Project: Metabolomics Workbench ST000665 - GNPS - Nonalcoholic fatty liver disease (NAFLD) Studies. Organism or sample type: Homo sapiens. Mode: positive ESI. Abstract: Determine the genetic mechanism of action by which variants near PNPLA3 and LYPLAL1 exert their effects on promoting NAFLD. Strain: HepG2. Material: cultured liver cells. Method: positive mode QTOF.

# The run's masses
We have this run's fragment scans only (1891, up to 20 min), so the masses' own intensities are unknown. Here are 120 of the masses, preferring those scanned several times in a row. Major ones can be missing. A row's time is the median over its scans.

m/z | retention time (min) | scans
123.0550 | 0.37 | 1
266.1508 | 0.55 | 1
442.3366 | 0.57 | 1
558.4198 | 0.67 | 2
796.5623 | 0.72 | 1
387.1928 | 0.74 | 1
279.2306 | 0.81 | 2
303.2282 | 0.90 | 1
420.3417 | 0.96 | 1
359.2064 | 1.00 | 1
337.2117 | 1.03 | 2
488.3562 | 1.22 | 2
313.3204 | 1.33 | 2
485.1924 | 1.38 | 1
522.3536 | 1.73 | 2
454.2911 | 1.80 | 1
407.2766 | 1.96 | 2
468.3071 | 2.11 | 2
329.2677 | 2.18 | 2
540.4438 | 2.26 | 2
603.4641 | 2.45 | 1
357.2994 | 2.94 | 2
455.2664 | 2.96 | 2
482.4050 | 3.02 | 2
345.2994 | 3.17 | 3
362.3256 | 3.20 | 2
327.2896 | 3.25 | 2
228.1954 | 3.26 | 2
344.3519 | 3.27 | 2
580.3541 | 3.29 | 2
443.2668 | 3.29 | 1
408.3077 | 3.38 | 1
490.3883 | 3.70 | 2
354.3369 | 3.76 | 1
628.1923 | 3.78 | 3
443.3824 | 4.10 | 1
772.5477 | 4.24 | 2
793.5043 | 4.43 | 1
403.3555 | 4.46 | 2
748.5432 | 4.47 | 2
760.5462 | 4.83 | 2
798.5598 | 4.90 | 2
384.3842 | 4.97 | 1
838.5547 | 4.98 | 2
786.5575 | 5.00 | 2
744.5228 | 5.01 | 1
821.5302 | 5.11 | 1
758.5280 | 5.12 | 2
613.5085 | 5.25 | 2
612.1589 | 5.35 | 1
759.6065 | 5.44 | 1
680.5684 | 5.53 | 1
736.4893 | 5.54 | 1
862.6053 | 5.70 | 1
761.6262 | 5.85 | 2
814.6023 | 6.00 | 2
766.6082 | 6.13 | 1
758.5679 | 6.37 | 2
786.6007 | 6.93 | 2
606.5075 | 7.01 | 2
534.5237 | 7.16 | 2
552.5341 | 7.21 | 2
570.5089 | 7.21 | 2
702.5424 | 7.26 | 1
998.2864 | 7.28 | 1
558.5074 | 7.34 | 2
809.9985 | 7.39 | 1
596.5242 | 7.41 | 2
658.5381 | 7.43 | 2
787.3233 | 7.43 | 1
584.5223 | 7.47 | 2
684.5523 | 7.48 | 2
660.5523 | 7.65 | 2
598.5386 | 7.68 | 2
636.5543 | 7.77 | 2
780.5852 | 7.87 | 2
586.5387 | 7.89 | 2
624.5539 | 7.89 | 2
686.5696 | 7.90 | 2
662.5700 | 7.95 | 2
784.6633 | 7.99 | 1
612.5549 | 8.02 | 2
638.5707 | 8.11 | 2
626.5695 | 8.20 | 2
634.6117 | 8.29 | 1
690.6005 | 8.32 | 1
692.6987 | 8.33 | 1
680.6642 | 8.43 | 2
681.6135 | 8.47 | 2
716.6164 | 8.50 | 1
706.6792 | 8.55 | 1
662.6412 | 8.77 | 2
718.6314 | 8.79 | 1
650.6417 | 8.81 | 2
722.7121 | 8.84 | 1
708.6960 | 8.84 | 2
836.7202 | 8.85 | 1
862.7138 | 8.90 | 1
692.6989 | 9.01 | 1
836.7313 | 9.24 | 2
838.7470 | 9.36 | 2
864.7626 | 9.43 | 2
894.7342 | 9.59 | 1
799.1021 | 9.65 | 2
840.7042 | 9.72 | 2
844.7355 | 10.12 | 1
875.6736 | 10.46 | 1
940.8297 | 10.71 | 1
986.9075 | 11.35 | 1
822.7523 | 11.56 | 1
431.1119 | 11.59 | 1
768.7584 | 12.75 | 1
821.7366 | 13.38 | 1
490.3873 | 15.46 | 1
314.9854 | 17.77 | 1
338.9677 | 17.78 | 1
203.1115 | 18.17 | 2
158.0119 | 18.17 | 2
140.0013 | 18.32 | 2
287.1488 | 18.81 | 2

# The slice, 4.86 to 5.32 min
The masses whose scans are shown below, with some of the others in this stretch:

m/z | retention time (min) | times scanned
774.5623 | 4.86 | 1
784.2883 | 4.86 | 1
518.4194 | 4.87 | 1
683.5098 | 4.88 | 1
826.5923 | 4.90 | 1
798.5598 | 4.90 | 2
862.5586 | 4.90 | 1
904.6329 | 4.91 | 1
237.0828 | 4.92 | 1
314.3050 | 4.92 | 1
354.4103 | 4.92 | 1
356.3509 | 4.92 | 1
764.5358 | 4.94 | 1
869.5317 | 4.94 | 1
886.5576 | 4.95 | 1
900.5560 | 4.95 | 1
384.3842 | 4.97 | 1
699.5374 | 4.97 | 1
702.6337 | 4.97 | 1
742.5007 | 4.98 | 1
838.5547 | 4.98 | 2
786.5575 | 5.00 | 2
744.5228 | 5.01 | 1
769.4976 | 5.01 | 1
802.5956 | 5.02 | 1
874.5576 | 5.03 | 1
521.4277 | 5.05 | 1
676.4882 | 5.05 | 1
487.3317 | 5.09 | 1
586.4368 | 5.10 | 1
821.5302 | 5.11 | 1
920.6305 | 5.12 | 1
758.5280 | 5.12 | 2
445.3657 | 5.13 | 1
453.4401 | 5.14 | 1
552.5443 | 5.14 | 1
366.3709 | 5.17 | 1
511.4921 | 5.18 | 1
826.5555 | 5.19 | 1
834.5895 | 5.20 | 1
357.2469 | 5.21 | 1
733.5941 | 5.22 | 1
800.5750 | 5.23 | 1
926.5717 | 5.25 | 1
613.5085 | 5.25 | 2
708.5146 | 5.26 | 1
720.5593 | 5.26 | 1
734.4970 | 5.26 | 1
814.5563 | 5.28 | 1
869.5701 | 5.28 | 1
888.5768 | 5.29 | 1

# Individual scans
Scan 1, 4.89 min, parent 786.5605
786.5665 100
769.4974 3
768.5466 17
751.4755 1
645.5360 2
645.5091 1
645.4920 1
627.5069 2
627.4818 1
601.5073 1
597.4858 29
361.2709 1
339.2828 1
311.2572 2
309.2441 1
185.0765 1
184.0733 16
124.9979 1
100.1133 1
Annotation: Best ion formula, uncertain: C43H81NO9P+. Confidence 0.72.
Peak formulas, by exact mass: 786.5665: C43H81NO9P+ (precursor) | 645.5360: C41H74O3P+ | 597.4858: C32H70O7P+ | 311.2572: C19H35O3+ | 184.0733: C5H15NO4P+

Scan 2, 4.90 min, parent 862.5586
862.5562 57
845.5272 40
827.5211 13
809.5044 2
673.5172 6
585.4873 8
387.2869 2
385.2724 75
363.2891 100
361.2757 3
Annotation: Best ion formula, uncertain: C48H81NO10P+.
Peak formulas, by exact mass: 862.5562: C48H81NO10P+ (precursor) | 827.5211: C48H76O9P+ (loss of H2O + NH3) | 585.4873: C38H65O4+ | 363.2891: C23H39O3+

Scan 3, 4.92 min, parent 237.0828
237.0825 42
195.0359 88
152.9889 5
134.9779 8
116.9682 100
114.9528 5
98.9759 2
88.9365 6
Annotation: Likely inorganic or metal-containing ion. Confidence 0.93.

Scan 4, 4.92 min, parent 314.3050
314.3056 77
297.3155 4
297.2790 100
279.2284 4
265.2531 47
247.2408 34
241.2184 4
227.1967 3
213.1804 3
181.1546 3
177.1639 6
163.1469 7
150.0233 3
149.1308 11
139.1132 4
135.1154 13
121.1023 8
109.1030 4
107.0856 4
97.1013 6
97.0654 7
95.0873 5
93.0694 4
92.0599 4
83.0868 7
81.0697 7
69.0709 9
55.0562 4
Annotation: Probably FA 18:1 methyl ester, C19H36O2, as [M+NH4]+. Confidence 0.72.
Peak formulas, by exact mass: 314.3056: C19H40NO2+ (precursor) | 297.2790: C19H37O2+ (loss of NH3) | 265.2531: C18H33O+ | 247.2408: C18H31+ | 121.1023: C9H13+ | 107.0856: C8H11+ | 97.1013: C7H13+ | 97.0654: C6H9O+ | 93.0694: C7H9+ | 81.0697: C6H9+ | 69.0709: C5H9+

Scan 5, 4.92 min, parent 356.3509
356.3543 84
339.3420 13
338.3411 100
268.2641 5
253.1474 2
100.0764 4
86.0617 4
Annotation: C22H46NO2+; most likely C22H45NO2 as [M+H]+. No structure assigned. Confidence 0.97.
Peak formulas, by exact mass: 356.3543: C22H46NO2+ (precursor) | 338.3411: C22H44NO+ (loss of H2O) | 268.2641: C17H34NO+ (loss of C5H12O)

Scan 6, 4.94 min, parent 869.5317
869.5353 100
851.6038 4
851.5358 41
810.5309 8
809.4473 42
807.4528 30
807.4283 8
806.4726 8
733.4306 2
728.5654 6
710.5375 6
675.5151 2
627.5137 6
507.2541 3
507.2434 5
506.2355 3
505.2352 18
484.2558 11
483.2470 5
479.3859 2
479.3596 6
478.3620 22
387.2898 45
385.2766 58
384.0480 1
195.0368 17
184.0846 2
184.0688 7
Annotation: The ion is C50H78O10P+. Another ion of the same compound would help confirm this.

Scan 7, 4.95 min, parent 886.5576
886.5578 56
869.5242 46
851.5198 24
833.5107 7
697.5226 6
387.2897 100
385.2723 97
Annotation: The ion is C50H81NO10P+. Confidence 0.99. Class: Glycerophospholipids.
Peak formulas, by exact mass: 886.5578: C50H81NO10P+ (precursor) | 851.5198: C50H76O9P+ (loss of H2O + NH3) | 833.5107: C50H74O8P+ (loss of 2 H2O + NH3) | 387.2897: C25H39O3+

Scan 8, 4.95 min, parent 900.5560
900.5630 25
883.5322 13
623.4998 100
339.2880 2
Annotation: Lipid: PI 38:6 (C47H79O13P, [M+NH4]+).
Peak formulas, by exact mass: 900.5630: C47H83NO13P+ (precursor) | 883.5322: C47H80O13P+ (loss of NH3) | 623.4998: C34H72O7P+

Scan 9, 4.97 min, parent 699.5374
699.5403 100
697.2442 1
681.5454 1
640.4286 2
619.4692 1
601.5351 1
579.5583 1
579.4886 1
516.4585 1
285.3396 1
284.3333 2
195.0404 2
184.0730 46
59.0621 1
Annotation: Lipid: SM 34:3;O2 (C39H75N2O6P, [M+H]+). Sum composition; the individual chains are not resolved.
Peak formulas, by exact mass: 699.5403: C39H76N2O6P+ (precursor) | 184.0730: C5H15NO4P+

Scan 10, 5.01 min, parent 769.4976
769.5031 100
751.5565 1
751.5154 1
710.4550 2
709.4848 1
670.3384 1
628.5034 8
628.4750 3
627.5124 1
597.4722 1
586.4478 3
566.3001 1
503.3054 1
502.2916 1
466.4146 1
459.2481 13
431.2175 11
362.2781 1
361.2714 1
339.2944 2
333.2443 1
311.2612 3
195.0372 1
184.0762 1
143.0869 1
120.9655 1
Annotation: The ion is C40H75NaO10P+. Confidence 0.91. Class: Glycerophospholipids.
Peak formulas, by exact mass: 769.5031: C40H75NaO10P+ (precursor) | 628.5034: C38H69NaO5+• | 459.2481: C21H41NaO7P+ | 361.2714: C21H38NaO3+ | 333.2443: C21H33O3+

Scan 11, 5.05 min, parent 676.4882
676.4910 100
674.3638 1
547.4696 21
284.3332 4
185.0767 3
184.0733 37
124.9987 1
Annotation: phosphatidylcholine; PC 28:1; C36H70NO8P; [M+H]+.
Peak formulas, by exact mass: 676.4910: C36H71NO8P+ (precursor) | 547.4696: C35H63O4+ | 284.3332: C19H42N+ | 184.0733: C5H15NO4P+

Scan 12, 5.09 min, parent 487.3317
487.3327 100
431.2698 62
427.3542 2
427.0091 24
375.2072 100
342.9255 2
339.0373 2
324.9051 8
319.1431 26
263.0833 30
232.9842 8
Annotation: C30H48O3P+; most likely C30H47O3P as [M+H]+. No structure assigned. Confidence 0.96. Class: Benzene and substituted derivatives.
Peak formulas, by exact mass: 487.3327: C30H48O3P+ (precursor) | 431.2698: C26H40O3P+ (loss of C4H8) | 375.2072: C22H32O3P+ | 263.0833: C14H16O3P+
Possible structures for C30H47O3P [M+H]+ (probability): CCP(=O)(Oc1ccc(C(C)(C)C)cc1C(C)(C)C)Oc1ccc(C(C)(C)C)cc1C(C)(C)C (in silico): 8% | bis(2,4-ditert-butyl-6-methylphenyl) hydrogen phosphite, Cc1cc(C(C)(C)C)cc(C(C)(C)C)c1OP(O)Oc1c(C)cc(C(C)(C)C)cc1C(C)(C)C: 6% | bis(2,4-ditert-butylphenyl) ethyl phosphite, CCOP(Oc1ccc(C(C)(C)C)cc1C(C)(C)C)Oc1ccc(C(C)(C)C)cc1C(C)(C)C: 4% | bis(2,6-ditert-butyl-4-methylphenyl) hydrogen phosphite, Cc1cc(C(C)(C)C)c(OP(O)Oc2c(C(C)(C)C)cc(C)cc2C(C)(C)C)c(C(C)(C)C)c1: 4% | not listed: 78%

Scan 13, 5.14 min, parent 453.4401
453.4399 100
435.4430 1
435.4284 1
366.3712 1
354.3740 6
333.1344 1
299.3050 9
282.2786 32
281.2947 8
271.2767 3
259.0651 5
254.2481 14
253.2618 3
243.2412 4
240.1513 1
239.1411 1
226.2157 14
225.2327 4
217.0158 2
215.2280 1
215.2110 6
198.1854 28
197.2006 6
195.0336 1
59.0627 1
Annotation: C28H57N2O2+; most likely C28H56N2O2 as [M+H]+. No structure assigned. Confidence 0.95.
Peak formulas, by exact mass: 453.4399: C28H57N2O2+ (precursor) | 354.3740: C23H48NO+ (loss of C5H9NO) | 299.3050: C18H39N2O+ | 282.2786: C18H36NO+ | 281.2947: C18H37N2+ | 254.2481: C16H32NO+ | 226.2157: C14H28NO+ | 225.2327: C14H29N2+ | 215.2110: C12H27N2O+ | 198.1854: C12H24NO+ | 197.2006: C12H25N2+
Possible structures for C28H56N2O2 [M+H]+ (probability): CCCCCCCCCCCCCC(=O)NCCNC(=O)CCCCCCCCCCC (in silico): 18% | N-[4-(dodecanoylamino)butyl]dodecanamide, CCCCCCCCCCCC(=O)NCCCCNC(=O)CCCCCCCCCCC: 3% | not listed: 79%

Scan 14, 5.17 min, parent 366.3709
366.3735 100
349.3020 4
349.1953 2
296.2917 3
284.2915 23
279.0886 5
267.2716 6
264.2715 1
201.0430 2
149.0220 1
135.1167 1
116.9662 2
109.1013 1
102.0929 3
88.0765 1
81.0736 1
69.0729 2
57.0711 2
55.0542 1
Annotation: Best ion formula, uncertain: C24H48NO+.

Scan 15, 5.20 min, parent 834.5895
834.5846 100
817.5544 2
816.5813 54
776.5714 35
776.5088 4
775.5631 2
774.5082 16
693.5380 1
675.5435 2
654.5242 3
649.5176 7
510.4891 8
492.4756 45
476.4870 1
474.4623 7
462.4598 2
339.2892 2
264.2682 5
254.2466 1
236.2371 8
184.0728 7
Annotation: Losses from the precursor: H2O to 816.5813, C12H20O10 to 510.4891. No formula scored well. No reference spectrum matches.

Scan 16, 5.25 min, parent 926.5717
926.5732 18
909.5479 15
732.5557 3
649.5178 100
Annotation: PI 40:7, C49H81O13P, [M+NH4]+; phosphatidylinositol by its class-specific fragments.
Peak formulas, by exact mass: 926.5732: C49H85NO13P+ (precursor) | 909.5479: C49H82O13P+ (loss of NH3)

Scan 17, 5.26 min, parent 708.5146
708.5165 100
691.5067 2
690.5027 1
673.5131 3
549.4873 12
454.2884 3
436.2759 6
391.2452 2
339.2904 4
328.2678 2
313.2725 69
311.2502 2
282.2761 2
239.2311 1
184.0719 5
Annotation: The ion is C37H75NO9P+. Confidence 0.91. Class: Glycerophospholipids.
Peak formulas, by exact mass: 708.5165: C37H75NO9P+ (precursor) | 549.4873: C35H65O4+ | 339.2904: C21H39O3+ | 313.2725: C19H37O3+

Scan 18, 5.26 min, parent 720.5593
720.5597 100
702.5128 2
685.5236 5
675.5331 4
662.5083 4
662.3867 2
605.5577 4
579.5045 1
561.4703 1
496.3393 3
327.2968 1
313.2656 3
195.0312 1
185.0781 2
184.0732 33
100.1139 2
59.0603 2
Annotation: Losses from the precursor: H2O + NH3 to 685.5236. Fragments with one fitting formula: 59.0603 C2H7N2+. No formula scored well. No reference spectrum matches.

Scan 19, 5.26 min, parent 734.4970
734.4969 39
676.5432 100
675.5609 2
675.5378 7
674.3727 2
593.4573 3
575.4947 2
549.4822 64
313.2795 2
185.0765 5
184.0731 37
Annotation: The ion is C38H73NO10P+. Confidence 1.00.
Peak formulas, by exact mass: 734.4969: C38H73NO10P+ (precursor) | 184.0731: C5H15NO4P+

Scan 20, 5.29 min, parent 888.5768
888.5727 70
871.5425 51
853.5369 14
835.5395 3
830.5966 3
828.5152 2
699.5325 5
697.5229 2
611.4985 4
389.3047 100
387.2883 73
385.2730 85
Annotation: The ion is C50H83NO10P+. Confidence 0.95. Class: Glycerophospholipids.
Peak formulas, by exact mass: 888.5727: C50H83NO10P+ (precursor) | 853.5369: C50H78O9P+ (loss of H2O + NH3) | 389.3047: C25H41O3+ | 387.2883: C25H39O3+

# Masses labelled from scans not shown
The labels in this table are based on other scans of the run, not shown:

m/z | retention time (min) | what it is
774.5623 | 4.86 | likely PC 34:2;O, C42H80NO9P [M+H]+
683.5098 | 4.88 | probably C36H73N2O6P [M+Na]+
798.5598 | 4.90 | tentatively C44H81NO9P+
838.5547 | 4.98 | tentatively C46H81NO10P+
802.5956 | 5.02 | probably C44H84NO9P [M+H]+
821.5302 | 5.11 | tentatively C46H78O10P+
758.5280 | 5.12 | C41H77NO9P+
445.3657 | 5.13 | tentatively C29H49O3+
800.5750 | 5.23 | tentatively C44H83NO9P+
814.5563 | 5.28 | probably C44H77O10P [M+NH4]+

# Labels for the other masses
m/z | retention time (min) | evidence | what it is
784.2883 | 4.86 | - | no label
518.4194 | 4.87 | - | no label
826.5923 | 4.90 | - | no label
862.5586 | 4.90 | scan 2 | tentatively C48H81NO10P+
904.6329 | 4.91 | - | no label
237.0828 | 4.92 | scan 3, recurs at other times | probably an inorganic or metal-containing ion (perhaps background, or a peak's tail)
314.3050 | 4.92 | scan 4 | likely FA 18:1 methyl ester, C19H36O2 [M+NH4]+
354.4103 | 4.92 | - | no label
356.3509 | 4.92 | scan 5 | probably C22H45NO2 [M+H]+
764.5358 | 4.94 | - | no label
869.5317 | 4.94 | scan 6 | probably C50H78O10P+
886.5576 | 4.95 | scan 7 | C50H81NO10P+
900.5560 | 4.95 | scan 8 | PI 38:6, C47H79O13P [M+NH4]+
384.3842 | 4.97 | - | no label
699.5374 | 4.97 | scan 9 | SM 34:3;O2, C39H75N2O6P [M+H]+
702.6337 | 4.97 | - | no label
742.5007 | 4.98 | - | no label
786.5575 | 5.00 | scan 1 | tentatively C43H81NO9P+
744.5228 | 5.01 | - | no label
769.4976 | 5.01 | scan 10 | C40H75NaO10P+
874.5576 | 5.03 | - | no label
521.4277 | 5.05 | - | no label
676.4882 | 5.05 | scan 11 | PC 28:1, C36H70NO8P [M+H]+
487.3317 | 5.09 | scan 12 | probably C30H47O3P [M+H]+
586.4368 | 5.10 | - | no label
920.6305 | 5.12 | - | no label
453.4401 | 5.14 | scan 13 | probably C28H56N2O2 [M+H]+
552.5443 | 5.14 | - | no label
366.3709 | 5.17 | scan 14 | tentatively C24H48NO+
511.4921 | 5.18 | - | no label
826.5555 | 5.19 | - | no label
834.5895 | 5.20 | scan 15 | no label
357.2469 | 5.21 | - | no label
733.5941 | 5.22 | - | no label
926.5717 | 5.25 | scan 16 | PI 40:7, C49H81O13P [M+NH4]+
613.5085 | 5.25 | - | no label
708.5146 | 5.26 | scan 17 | C37H75NO9P+
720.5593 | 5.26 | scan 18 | no label
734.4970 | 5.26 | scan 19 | C38H73NO10P+
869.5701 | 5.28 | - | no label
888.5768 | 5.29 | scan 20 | C50H83NO10P+